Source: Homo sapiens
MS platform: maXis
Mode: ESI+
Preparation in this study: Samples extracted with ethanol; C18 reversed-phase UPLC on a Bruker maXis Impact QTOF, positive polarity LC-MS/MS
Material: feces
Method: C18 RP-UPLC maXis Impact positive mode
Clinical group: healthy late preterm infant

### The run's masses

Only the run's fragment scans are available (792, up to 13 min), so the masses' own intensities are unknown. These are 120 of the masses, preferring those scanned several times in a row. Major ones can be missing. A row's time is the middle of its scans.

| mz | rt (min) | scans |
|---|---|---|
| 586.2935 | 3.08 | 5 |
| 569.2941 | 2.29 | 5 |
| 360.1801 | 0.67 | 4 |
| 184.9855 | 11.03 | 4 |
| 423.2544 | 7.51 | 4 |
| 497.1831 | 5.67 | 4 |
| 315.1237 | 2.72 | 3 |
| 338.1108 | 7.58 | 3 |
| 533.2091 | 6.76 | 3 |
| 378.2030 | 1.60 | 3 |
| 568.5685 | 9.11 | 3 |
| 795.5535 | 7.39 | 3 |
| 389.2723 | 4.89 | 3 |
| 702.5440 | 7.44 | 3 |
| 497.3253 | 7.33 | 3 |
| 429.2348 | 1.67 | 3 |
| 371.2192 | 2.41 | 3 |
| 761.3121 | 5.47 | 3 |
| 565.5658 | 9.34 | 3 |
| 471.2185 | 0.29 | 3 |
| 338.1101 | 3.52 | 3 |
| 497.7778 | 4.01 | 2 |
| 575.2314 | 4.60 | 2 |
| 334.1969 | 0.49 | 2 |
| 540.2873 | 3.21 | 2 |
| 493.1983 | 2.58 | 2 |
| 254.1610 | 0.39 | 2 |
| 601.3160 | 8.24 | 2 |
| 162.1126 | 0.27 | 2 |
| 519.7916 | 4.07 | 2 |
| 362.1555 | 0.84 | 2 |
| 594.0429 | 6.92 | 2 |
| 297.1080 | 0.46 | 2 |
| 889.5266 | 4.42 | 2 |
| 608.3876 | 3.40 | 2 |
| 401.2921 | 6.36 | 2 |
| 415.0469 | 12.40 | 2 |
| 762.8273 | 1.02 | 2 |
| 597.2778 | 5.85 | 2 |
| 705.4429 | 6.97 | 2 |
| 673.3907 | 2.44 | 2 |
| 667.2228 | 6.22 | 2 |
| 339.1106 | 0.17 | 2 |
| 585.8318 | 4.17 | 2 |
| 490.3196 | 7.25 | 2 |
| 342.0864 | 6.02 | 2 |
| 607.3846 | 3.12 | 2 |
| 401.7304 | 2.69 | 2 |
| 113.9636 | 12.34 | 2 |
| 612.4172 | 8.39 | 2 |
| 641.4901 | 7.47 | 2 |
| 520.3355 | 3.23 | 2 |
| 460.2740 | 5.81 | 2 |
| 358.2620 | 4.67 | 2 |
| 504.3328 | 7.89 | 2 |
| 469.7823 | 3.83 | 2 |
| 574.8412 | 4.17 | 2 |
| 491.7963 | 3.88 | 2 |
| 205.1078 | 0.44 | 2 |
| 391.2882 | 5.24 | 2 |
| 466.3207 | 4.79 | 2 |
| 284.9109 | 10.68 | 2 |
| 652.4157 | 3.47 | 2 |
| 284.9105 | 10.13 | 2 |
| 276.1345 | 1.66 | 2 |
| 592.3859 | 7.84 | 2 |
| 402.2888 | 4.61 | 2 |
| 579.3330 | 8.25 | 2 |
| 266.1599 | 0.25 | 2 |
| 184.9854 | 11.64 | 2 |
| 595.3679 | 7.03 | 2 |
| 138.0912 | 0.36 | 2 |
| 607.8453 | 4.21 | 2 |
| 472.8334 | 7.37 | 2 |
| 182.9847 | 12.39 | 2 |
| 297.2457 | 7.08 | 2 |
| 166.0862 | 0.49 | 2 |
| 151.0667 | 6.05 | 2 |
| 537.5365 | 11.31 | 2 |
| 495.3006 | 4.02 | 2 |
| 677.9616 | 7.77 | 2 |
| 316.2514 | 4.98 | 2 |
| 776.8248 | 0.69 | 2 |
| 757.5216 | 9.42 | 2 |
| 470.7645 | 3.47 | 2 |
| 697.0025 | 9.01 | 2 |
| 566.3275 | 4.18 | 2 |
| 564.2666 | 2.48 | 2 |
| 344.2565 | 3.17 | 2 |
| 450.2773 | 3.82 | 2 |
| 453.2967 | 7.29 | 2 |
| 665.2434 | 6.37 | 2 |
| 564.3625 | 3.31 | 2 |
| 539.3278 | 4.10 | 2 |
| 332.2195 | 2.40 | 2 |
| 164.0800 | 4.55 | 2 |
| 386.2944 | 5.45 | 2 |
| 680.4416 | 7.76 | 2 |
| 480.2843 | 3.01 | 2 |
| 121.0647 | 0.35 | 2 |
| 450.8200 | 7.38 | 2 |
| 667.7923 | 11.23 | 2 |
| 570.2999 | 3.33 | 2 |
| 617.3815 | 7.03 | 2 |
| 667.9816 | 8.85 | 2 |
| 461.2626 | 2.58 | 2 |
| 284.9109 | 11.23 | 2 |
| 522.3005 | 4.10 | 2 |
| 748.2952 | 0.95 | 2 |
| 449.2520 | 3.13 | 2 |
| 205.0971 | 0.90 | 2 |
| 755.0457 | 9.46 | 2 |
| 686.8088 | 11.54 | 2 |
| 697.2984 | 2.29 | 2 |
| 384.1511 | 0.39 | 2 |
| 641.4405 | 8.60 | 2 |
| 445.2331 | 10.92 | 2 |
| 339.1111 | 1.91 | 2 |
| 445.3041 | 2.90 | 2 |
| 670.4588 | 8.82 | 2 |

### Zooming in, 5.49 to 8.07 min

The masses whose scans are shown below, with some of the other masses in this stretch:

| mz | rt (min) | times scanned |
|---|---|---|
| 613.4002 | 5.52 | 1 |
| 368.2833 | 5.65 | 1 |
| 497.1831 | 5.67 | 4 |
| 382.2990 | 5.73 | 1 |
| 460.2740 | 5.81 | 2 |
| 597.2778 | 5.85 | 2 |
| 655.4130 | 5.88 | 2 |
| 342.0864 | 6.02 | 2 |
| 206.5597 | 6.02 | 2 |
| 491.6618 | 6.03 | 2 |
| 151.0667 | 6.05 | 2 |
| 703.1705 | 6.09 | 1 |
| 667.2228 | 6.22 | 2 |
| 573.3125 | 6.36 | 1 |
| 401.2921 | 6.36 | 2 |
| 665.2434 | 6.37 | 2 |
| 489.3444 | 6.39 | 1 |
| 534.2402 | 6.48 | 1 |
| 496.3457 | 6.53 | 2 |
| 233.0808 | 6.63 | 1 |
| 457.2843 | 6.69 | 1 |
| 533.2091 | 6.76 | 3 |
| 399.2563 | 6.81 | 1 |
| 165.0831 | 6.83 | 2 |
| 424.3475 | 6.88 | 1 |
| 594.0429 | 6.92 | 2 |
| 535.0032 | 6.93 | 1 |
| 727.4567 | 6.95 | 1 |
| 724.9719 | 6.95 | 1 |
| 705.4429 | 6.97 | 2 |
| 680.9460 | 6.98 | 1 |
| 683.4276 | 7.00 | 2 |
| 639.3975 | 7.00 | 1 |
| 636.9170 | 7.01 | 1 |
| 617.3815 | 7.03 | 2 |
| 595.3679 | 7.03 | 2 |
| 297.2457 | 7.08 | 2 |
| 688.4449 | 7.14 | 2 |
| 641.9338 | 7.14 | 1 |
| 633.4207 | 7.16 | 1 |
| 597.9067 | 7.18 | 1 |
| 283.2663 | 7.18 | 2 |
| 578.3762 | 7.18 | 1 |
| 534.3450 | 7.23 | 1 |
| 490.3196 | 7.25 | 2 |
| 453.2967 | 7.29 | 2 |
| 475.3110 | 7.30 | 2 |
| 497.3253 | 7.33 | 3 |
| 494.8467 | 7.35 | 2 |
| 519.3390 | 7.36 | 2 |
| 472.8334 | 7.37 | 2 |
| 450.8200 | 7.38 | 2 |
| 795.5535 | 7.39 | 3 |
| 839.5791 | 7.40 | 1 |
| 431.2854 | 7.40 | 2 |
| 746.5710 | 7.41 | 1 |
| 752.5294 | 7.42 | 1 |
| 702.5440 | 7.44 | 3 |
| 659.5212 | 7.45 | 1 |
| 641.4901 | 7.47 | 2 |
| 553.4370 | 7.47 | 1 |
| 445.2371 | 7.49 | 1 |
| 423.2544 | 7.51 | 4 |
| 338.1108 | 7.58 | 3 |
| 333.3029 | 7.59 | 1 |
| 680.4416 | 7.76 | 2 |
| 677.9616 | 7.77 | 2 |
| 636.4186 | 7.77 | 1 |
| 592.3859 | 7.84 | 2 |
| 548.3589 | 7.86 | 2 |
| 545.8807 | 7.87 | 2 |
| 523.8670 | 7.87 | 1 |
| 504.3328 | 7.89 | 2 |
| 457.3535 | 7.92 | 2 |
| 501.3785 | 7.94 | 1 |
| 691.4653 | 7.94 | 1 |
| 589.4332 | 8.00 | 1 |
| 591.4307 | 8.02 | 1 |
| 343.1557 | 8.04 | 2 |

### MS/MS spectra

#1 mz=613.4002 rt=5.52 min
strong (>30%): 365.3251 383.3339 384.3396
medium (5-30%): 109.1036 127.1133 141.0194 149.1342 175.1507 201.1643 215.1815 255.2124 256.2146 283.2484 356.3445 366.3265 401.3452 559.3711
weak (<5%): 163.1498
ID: Ion C33H57O10+, likely [M+H]+ of C33H56O10; structure open. A better scan would help confirm this. Confidence 0.88.
Assigned peaks:
- 559.3711 = C33H51O7+ (3 H2O lost)
- 401.3452 = C27H45O2+
- 383.3339 = C27H43O+
- 255.2124 = C19H27+
- 215.1815 = C16H23+
- 201.1643 = C15H21+
- 175.1507 = C13H19+
- 163.1498 = C12H19+
- 149.1342 = C11H17+
- 141.0194 = C6H5O4+
- 127.1133 = C8H15O+
- 109.1036 = C8H13+

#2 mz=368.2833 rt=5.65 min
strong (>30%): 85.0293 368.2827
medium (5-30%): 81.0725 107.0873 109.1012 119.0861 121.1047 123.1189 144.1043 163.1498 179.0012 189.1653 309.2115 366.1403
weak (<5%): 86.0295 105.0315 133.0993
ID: Tentative composition C21H38NO4+. A better scan would help confirm this. Confidence 0.81.
Assigned peaks:
- 368.2827 = precursor
- 309.2115 = C18H29O4+ (C3H9N lost)
- 189.1653 = C14H21+ (C7H17NO4 lost)
- 163.1498 = C12H19+
- 144.1043 = C7H14NO2+
- 123.1189 = C9H15+
- 119.0861 = C9H11+
- 109.1012 = C8H13+
- 107.0873 = C8H11+
- 85.0293 = C4H5O2+

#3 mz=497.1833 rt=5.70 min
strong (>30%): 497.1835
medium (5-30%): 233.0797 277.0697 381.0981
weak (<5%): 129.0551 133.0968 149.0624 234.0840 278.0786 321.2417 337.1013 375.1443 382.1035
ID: Ion C25H30NaO9+, likely [M+Na]+ of C25H30O9; structure open. Confidence 0.86. Class: Benzene and substituted derivatives. A better scan would help confirm this.
Assigned peaks:
- 497.1835 = precursor
- 381.0981 = C19H18NaO7+ (C6H12O2 lost)
- 149.0624 = C9H9O2+
- 129.0551 = C6H9O3+

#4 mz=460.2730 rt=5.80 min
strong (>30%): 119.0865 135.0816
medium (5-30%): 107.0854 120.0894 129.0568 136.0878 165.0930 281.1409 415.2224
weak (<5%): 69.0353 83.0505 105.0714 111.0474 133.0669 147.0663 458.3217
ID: Tentative composition C26H38NO6+. A better scan would help confirm this. Confidence 0.70.
Assigned peaks:
- 281.1409 = C15H21O5+ (C11H17NO lost)
- 165.0930 = C10H13O2+
- 135.0816 = C9H11O+
- 129.0568 = C6H9O3+
- 119.0865 = C9H11+
- 107.0854 = C8H11+
- 83.0505 = C5H7O+

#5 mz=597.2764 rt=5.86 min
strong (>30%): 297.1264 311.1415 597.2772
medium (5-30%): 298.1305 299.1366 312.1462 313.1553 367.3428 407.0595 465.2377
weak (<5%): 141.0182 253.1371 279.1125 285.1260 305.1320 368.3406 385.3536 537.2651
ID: Ion C34H37N4O6+, likely [M+H]+ of C34H36N4O6; structure open. Confidence 0.88. Class: Tetrapyrroles and derivatives.
Assigned peaks:
- 597.2772 = precursor
- 465.2377 = C27H33N2O5+ (C7H4N2O lost)
- 299.1366 = C12H19N4O5+
- 253.1371 = C16H17N2O+
- 141.0182 = C6H5O4+
Structure candidates for C34H36N4O6 [M+H]+, most likely first:
- C=CC1=C(C)C(C=c2[nH]c(=Cc3[nH]c(C=C4NC(=O)C(C)=C4C=C)c(C)c3CCC(=O)O)c(CCC(=O)OC)c2C)=NC1=O (in silico) (5%)
- C=CC1=C(C)C(C=c2[nH]c(=Cc3[nH]c(C=C4NC(=O)C(C)=C4C=C)c(C)c3CCC(=O)OC)c(CCC(=O)O)c2C)=NC1=O (in silico) (5%)
- none of these (90%)

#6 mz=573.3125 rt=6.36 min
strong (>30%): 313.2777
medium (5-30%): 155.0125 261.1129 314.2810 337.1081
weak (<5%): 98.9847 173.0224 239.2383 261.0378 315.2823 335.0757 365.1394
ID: A weak lead: LPI 16:0, C25H49O12P, [M+H]+. A better scan would help confirm this. Confidence 0.66.
Assigned peaks:
- 313.2777 = C19H37O3+

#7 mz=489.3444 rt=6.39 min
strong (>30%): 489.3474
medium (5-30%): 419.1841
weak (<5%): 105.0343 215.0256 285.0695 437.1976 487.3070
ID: Tentative composition C24H50NaO8+. This ion alone may not settle the call.

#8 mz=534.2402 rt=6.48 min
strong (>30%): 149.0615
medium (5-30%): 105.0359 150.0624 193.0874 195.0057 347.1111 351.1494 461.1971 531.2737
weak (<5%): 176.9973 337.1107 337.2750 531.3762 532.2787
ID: Ion C27H36NO10+, likely [M+NH4]+ of C27H32O10; structure open. Confidence 0.81. Class: Benzene and substituted derivatives. A better scan would help confirm this.
Assigned peaks:
- 347.1111 = C18H19O7+ (C9H17NO3 lost)
- 193.0874 = C11H13O3+
- 149.0615 = C9H9O2+
- 105.0359 = C7H5O+
Structure candidates for C27H32O10 [M+NH4]+, most likely first:
- O=C(CCCC(=O)OCCOCCOC(=O)c1ccccc1)OCCOCCOC(=O)c1ccccc1 (in silico) (13%)
- CC(CC(=O)OCCOCCOC(=O)c1ccccc1)C(=O)OCCOCCOC(=O)c1ccccc1 (in silico) (3%)
- none of these (84%)

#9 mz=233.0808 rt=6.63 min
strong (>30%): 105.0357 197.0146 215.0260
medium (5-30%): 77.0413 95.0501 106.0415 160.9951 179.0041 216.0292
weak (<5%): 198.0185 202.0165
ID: The ion is C11H14NaO4+. This ion alone may not settle the call. Much of the strong signal is not assigned to this ion.

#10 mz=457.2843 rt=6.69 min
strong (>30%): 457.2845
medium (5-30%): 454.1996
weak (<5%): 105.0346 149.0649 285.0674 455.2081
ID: Tentative composition C22H42NaO8+. A better scan would help confirm this.

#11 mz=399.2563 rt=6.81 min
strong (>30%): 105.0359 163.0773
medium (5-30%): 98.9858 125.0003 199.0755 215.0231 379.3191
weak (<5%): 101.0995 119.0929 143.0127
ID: Tentatively Tri(butoxyethyl)phosphate, CCCCOCCOP(=O)(OCCOCCCC)OCCOCCCC (C18H39O7P, [M+H]+). A better scan would help confirm this. Confidence 0.64.
Assigned peaks:
- 163.0773 = C10H11O2+
- 125.0003 = C2H6O4P+
- 105.0359 = C7H5O+
- 98.9858 = H4O4P+
Structure candidates for C18H39O7P [M+H]+, most likely first:
- Tri(butoxyethyl)phosphate, CCCCOCCOP(=O)(OCCOCCCC)OCCOCCCC (68%)
- tris[1-(2-methylpropoxy)ethyl] phosphate, CC(C)COC(C)OP(=O)(OC(C)OCC(C)C)OC(C)OCC(C)C (3%)
- tris[2-(2-methylpropoxy)ethyl] phosphate, CC(C)COCCOP(=O)(OCCOCC(C)C)OCCOCC(C)C (3%)
- none of these (26%)

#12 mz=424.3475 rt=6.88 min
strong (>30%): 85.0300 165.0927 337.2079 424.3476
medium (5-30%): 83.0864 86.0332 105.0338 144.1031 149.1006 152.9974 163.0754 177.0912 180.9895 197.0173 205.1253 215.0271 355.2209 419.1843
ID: Tentative composition C25H46NO4+. Confidence 0.85. Class: Fatty Acyls. A better scan would help confirm this.
Assigned peaks:
- 424.3476 = precursor
- 205.1253 = C13H17O2+
- 177.0912 = C11H13O2+
- 165.0927 = C10H13O2+
- 163.0754 = C10H11O2+
- 144.1031 = C7H14NO2+
- 105.0338 = C7H5O+
- 85.0300 = C4H5O2+
- 83.0864 = C6H11+

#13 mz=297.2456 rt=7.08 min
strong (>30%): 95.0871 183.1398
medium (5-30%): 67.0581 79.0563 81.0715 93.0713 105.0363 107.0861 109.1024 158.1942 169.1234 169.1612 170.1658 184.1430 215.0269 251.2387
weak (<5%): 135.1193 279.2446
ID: Tentative composition C18H33O3+. A better scan would help confirm this. Confidence 0.50.
Assigned peaks:
- 251.2387 = C17H31O+ (CH2O2 lost)
- 183.1398 = C11H19O2+ (C7H14O lost)
- 169.1612 = C11H21O+ (C7H12O2 lost)
- 169.1234 = C10H17O2+ (C8H16O lost)
- 135.1193 = C10H15+ (C8H18O3 lost)
- 109.1024 = C8H13+ (C10H20O3 lost)
- 107.0861 = C8H11+ (C10H22O3 lost)
- 95.0871 = C7H11+
- 93.0713 = C7H9+
- 81.0715 = C6H9+
- 79.0563 = C6H7+

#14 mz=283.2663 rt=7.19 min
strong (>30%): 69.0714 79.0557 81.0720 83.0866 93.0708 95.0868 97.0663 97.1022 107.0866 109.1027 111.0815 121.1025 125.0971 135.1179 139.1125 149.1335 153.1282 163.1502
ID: Tentative composition C18H35O2+. A better scan would help confirm this. Confidence 0.55.
Assigned peaks:
- 153.1282 = C10H17O+ (C8H18O lost)
- 149.1335 = C11H17+
- 139.1125 = C9H15O+ (C9H20O lost)
- 135.1179 = C10H15+
- 125.0971 = C8H13O+ (C10H22O lost)
- 121.1025 = C9H13+
- 111.0815 = C7H11O+ (C11H24O lost)
- 109.1027 = C8H13+ (C10H22O2 lost)
- 107.0866 = C8H11+
- 97.1022 = C7H13+ (C11H22O2 lost)
- 97.0663 = C6H9O+ (C12H26O lost)
- 95.0868 = C7H11+ (C11H24O2 lost)
- 93.0708 = C7H9+
- 83.0866 = C6H11+
- 81.0720 = C6H9+
- 79.0557 = C6H7+
- 69.0714 = C5H9+

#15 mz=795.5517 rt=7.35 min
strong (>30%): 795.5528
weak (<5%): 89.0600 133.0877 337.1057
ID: Ion C39H80NaO14+, likely [M+Na]+ of C39H80O14; structure open. This ion alone may not settle the call. Confidence 0.73.
Assigned peaks:
- 795.5528 = precursor
- 133.0877 = C6H13O3+
- 89.0600 = C4H9O2+

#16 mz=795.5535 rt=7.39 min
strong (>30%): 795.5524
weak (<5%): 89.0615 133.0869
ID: Ion C39H80NaO14+, likely [M+Na]+ of C39H80O14; structure open. This ion alone may not settle the call. Confidence 0.76.
Assigned peaks:
- 795.5524 = precursor
- 133.0869 = C6H13O3+
- 89.0615 = C4H9O2+

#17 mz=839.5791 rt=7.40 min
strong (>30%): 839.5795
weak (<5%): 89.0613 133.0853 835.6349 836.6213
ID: Tentative composition C41H84NaO15+. A better scan would help confirm this. Confidence 0.70.
Assigned peaks:
- 839.5795 = precursor
- 133.0853 = C6H13O3+
- 89.0613 = C4H9O2+
Structure candidates for C41H84O15 [M+Na]+, most likely first:
- CCCCCCCCCCCCCOCCOCCOCCOCCOCCOCCOCCOCCOCCOCCOCCOCCOCCOCCO (29%)
- CC(C)CCCCCCCCCCOCCOCCOCCOCCOCCOCCOCCOCCOCCOCCOCCOCCOCCOCCO (3%)
- none of these (68%)

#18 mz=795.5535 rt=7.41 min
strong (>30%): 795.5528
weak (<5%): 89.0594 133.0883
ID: Ion C39H80NaO14+, likely [M+Na]+ of C39H80O14; structure open. This ion alone may not settle the call. Confidence 0.72.
Assigned peaks:
- 795.5528 = precursor
- 133.0883 = C6H13O3+
- 89.0594 = C4H9O2+

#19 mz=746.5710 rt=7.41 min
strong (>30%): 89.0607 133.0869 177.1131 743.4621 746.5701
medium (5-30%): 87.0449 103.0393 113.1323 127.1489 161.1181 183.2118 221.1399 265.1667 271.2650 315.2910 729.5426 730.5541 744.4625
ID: Tentative composition C37H80NO13+. A better scan would help confirm this. Confidence 0.72.
Assigned peaks:
- 746.5701 = precursor
- 729.5426 = C37H77O13+ (NH3 lost)
- 315.2910 = C19H39O3+
- 271.2650 = C17H35O2+
- 265.1667 = C12H25O6+
- 221.1399 = C10H21O5+
- 183.2118 = C13H27+
- 177.1131 = C8H17O4+
- 161.1181 = C8H17O3+
- 133.0869 = C6H13O3+
- 127.1489 = C9H19+
- 113.1323 = C8H17+
- 103.0393 = C4H7O3+
- 89.0607 = C4H9O2+
- 87.0449 = C4H7O2+
Structure candidates for C37H76O13 [M+NH4]+, most likely first:
- CCCCCCCCCCCCCOCCOCCOCCOCCOCCOCCOCCOCCOCCOCCOCCOCCO (28%)
- none of these (72%)

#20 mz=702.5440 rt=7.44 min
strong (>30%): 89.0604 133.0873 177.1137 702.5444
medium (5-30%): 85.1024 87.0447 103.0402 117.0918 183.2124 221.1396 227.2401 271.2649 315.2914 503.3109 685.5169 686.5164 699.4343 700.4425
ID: Tentatively CCCCCCCCCCCCCOCCOCCOCCOCCOCCOCCOCCOCCOCCOCCOCCO or a related isomer (C35H72O12, [M+NH4]+). Confidence 0.51. Class: Organooxygen compounds. A better scan would help confirm this.
Assigned peaks:
- 702.5444 = precursor
- 686.5164 = C34H72NO12+ (CH4 lost)
- 685.5169 = C35H73O12+ (NH3 lost)
- 503.3109 = C22H47O12+ (C13H29N lost)
- 315.2914 = C19H39O3+
- 271.2649 = C17H35O2+
- 227.2401 = C15H31O+
- 221.1396 = C10H21O5+
- 183.2124 = C13H27+
- 177.1137 = C8H17O4+
- 133.0873 = C6H13O3+
- 117.0918 = C6H13O2+
- 103.0402 = C4H7O3+
- 89.0604 = C4H9O2+
- 87.0447 = C4H7O2+
- 85.1024 = C6H13+
Structure candidates for C35H72O12 [M+NH4]+, most likely first:
- CCCCCCCCCCCCCOCCOCCOCCOCCOCCOCCOCCOCCOCCOCCOCCO (37%)
- CC(C)CCCCCCCCCCOCCOCCOCCOCCOCCOCCOCCOCCOCCOCCOCCO (6%)
- none of these (57%)

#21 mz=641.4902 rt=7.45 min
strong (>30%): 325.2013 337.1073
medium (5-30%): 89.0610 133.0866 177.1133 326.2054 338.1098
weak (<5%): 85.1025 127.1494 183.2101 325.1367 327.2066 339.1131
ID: Tentative composition C33H69O11+. A better scan would help confirm this. Confidence 0.60.
Assigned peaks:
- 325.2013 = C18H29O5+
- 177.1133 = C8H17O4+
- 133.0866 = C6H13O3+
- 89.0610 = C4H9O2+
Structure candidates for C33H68O11 [M+H]+, most likely first:
- C13-Alcohol-10-ethoxylate, CCCCCCCCCCCCCOCCOCCOCCOCCOCCOCCOCCOCCOCCOCCO (16%)
- none of these (84%)

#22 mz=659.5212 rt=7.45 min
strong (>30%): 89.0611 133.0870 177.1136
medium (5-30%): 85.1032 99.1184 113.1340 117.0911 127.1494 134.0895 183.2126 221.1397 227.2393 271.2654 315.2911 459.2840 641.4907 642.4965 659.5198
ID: Tentative composition C39H72NaO6+.
Assigned peaks:
- 659.5198 = precursor
- 315.2911 = C19H39O3+
- 271.2654 = C17H35O2+
- 227.2393 = C15H31O+
- 183.2126 = C13H27+
- 127.1494 = C9H19+
- 117.0911 = C6H13O2+
- 113.1340 = C8H17+
- 99.1184 = C7H15+
- 85.1032 = C6H13+

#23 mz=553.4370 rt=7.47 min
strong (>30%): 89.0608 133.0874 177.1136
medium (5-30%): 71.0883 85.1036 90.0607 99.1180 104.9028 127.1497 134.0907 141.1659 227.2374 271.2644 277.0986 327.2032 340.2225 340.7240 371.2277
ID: Tentative composition C29H61O9+. A better scan would help confirm this. Confidence 0.71.
Assigned peaks:
- 371.2277 = C16H35O9+ (C13H26 lost)
- 327.2032 = C14H31O8+
- 271.2644 = C17H35O2+
- 227.2374 = C15H31O+
- 177.1136 = C8H17O4+
- 141.1659 = C10H21+
- 133.0874 = C6H13O3+
- 127.1497 = C9H19+
- 99.1180 = C7H15+
- 89.0608 = C4H9O2+
- 85.1036 = C6H13+
Structure candidates for C29H60O9 [M+H]+, most likely first:
- CCCCCCCCCCCCCOCCOCCOCCOCCOCCOCCOCCOCCO (15%)
- none of these (85%)

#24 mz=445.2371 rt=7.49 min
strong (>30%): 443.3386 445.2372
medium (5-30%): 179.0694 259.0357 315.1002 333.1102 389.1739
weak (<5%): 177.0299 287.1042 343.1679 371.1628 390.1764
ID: Tentative composition C20H39NaO7P+. A better scan would help confirm this. Much of the strong signal is not assigned to this ion.

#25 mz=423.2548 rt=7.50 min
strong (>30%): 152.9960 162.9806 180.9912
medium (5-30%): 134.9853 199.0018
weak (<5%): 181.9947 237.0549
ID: Tentatively dibutyl 2-dibutoxyphosphorylbutanedioate, CCCCOC(=O)CC(C(=O)OCCCC)P(=O)(OCCCC)OCCCC (C20H39O7P, [M+H]+). A better scan would help confirm this. Confidence 0.56.
Assigned peaks:
- 237.0549 = C8H14O6P+ (C12H26O lost)
- 180.9912 = C4H6O6P+
- 162.9806 = C4H4O5P+
- 152.9960 = C3H6O5P+
- 134.9853 = C3H4O4P+
Structure candidates for C20H39O7P [M+H]+, most likely first:
- dibutyl 2-dibutoxyphosphorylbutanedioate, CCCCOC(=O)CC(C(=O)OCCCC)P(=O)(OCCCC)OCCCC (56%)
- none of these (44%)

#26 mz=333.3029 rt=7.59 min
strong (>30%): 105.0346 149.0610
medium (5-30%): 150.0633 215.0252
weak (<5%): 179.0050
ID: Tentative composition C19H41O4+. A better scan would help confirm this.

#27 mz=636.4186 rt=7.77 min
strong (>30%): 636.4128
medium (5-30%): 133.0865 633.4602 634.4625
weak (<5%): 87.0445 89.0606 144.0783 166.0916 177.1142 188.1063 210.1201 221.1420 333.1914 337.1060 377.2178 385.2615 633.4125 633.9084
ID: Tentative composition C28H62NO14+. The call may need more than this one scan.

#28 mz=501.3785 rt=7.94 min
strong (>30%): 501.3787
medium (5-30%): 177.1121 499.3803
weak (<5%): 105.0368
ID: Tentative composition C26H54NaO7+. This ion alone may not settle the call.

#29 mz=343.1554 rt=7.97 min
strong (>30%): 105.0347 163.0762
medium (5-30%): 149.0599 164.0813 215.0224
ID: Tentatively Di(propylene glycol) dibenzoate, CC(COCC(C)OC(=O)c1ccccc1)OC(=O)c1ccccc1 (C20H22O5, [M+H]+). Confidence 0.61. Class: Benzene and substituted derivatives.
Assigned peaks:
- 163.0762 = C10H11O2+ (C10H12O3 lost)
- 149.0599 = C9H9O2+ (C11H14O3 lost)
- 105.0347 = C7H5O+
Structure candidates for C20H22O5 [M+H]+, most likely first:
- Di(propylene glycol) dibenzoate, CC(COCC(C)OC(=O)c1ccccc1)OC(=O)c1ccccc1 (61%)
- 2-(2-benzoyloxypropoxy)propyl benzoate, CC(COC(=O)c1ccccc1)OCC(C)OC(=O)c1ccccc1 (11%)
- 3-(3-benzoyloxypropoxy)propyl benzoate, O=C(OCCCOCCCOC(=O)c1ccccc1)c1ccccc1 (10%)
- 2-(1-benzoyloxypropan-2-yloxy)propyl benzoate, CC(COC(=O)c1ccccc1)OC(C)COC(=O)c1ccccc1 (9%)
- none of these (9%)

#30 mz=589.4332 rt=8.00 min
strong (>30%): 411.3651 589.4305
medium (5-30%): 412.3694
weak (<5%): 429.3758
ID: Ion C30H62NaO9+, likely [M+Na]+ of C30H62O9; structure open. This ion alone may not settle the call. Confidence 0.71.

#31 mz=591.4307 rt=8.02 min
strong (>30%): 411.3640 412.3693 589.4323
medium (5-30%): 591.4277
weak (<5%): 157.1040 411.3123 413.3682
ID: Ion C35H59O7+, likely [M+H]+ of C35H58O7; structure open. A better scan would help confirm this. Confidence 0.84.
Assigned peaks:
- 591.4277 = precursor
- 411.3640 = C29H47O+ (C6H12O6 lost)
Structure candidates for C35H58O7 [M+H]+, most likely first:
- CCC(CCC(C)C1CCC2C3C(=O)C=C4CC(OC5OC(CO)C(O)C(O)C5O)CCC4(C)C3CCC12C)C(C)C (38%)
- none of these (62%)

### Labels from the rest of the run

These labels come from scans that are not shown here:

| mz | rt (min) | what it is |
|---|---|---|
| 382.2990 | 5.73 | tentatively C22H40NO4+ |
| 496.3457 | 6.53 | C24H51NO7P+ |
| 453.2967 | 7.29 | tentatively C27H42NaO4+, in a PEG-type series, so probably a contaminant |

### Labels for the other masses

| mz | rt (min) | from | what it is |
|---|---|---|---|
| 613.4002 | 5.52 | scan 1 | probably C33H56O10 [M+H]+ |
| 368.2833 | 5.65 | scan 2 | tentatively C21H38NO4+ |
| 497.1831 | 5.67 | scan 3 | probably C25H30O9 [M+Na]+ |
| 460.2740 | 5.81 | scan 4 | tentatively C26H38NO6+ |
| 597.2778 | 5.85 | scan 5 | probably C34H36N4O6 [M+H]+ |
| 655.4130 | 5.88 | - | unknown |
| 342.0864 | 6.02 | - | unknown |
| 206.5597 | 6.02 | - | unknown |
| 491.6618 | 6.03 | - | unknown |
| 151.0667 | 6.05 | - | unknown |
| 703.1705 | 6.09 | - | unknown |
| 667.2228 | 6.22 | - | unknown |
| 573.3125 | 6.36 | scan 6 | tentatively LPI 16:0, C25H49O12P [M+H]+ |
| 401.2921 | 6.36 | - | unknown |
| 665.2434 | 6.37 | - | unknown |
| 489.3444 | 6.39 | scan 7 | tentatively C24H50NaO8+ |
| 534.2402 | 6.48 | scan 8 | probably C27H32O10 [M+NH4]+ |
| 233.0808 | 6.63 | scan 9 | probably C11H14NaO4+ (the spectrum may be mixed) |
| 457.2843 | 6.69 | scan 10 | tentatively C22H42NaO8+ |
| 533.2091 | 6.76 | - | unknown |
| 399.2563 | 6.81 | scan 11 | tentatively Tri(butoxyethyl)phosphate, C18H39O7P [M+H]+, usually a lab contaminant |
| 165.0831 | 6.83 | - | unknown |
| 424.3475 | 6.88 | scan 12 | tentatively C25H46NO4+ |
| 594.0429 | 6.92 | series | likely an ethoxylated polymer, one of a series 44.026 Da apart in neutral mass |
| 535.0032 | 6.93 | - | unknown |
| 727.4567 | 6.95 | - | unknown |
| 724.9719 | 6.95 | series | likely an ethoxylated polymer, one of a series 44.026 Da apart in neutral mass |
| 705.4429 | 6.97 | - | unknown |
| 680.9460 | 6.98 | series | likely an ethoxylated polymer, one of a series 44.026 Da apart in neutral mass |
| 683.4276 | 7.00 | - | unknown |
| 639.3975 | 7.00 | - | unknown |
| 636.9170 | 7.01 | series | likely an ethoxylated polymer, one of a series 44.026 Da apart in neutral mass |
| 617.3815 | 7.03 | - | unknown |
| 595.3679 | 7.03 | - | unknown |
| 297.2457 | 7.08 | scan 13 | tentatively C18H33O3+ |
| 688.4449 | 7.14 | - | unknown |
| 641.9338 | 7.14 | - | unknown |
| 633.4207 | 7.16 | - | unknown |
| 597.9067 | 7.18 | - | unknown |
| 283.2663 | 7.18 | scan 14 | tentatively C18H35O2+ |
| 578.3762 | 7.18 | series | likely an ethoxylated polymer, one of a series 44.026 Da apart in neutral mass |
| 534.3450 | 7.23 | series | likely an ethoxylated polymer, one of a series 44.026 Da apart in neutral mass |
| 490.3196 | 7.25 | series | likely an ethoxylated polymer, one of a series 44.026 Da apart in neutral mass |
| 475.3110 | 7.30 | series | likely an ethoxylated polymer, one of a series 44.026 Da apart in neutral mass |
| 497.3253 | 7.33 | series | likely an ethoxylated polymer, one of a series 44.026 Da apart in neutral mass |
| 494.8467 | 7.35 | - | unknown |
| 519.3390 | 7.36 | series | likely an ethoxylated polymer, one of a series 44.026 Da apart in neutral mass |
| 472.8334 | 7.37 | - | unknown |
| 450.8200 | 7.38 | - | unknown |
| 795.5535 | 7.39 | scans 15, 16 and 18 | probably C39H80O14 [M+Na]+ |
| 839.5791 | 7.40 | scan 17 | tentatively C41H84NaO15+ |
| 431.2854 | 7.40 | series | likely an ethoxylated polymer, one of a series 44.026 Da apart in neutral mass |
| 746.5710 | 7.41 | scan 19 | tentatively C37H80NO13+ |
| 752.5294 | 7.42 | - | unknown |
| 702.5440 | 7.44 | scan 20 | tentatively CCCCCCCCCCCCCOCCOCCOCCOCCOCCOCCOCCOCCOCCOCCOCCO or an isomer, C35H72O12 [M+NH4]+, usually a lab contaminant |
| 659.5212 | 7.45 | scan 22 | tentatively C39H72NaO6+ |
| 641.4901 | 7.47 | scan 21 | tentatively C33H69O11+ |
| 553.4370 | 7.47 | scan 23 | tentatively C29H61O9+ |
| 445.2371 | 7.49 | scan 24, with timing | probably [M+Na]+ of the molecule that gives 423.2544 (tentatively dibutyl 2-dibutoxyphosphorylbutanedioate), usually a lab contaminant |
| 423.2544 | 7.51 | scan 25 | tentatively dibutyl 2-dibutoxyphosphorylbutanedioate, C20H39O7P [M+H]+, usually a lab contaminant |
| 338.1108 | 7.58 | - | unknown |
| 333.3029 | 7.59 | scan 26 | tentatively C19H41O4+ |
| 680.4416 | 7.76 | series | likely an ethoxylated polymer, one of a series 44.026 Da apart in neutral mass |
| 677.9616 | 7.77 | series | likely an ethoxylated polymer, one of a series 44.026 Da apart in neutral mass |
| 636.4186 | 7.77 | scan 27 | tentatively C28H62NO14+, in a PEG-type series, so probably a contaminant |
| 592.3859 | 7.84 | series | likely an ethoxylated polymer, one of a series 44.026 Da apart in neutral mass |
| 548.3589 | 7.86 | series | likely an ethoxylated polymer, one of a series 44.026 Da apart in neutral mass |
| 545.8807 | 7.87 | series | likely an ethoxylated polymer, one of a series 44.026 Da apart in neutral mass |
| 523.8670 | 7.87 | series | likely an ethoxylated polymer, one of a series 44.026 Da apart in neutral mass |
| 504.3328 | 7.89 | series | likely an ethoxylated polymer, one of a series 44.026 Da apart in neutral mass |
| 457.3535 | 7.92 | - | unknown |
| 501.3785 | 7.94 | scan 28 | tentatively C26H54NaO7+ |
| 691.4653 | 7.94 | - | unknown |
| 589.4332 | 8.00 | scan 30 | probably C30H62O9 [M+Na]+ |
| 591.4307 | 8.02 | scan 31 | probably C35H58O7 [M+H]+ |
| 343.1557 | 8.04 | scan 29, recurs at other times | tentatively Di(propylene glycol) dibenzoate, C20H22O5 [M+H]+, usually a lab contaminant (perhaps background, or a peak's tail) |

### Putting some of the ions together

- At 7.51 min, 2 masses probably come from one molecule, tentatively dibutyl 2-dibutoxyphosphorylbutanedioate (C20H39O7P), usually a lab contaminant: 423.2544 [M+H]+ and 445.2371 [M+Na]+.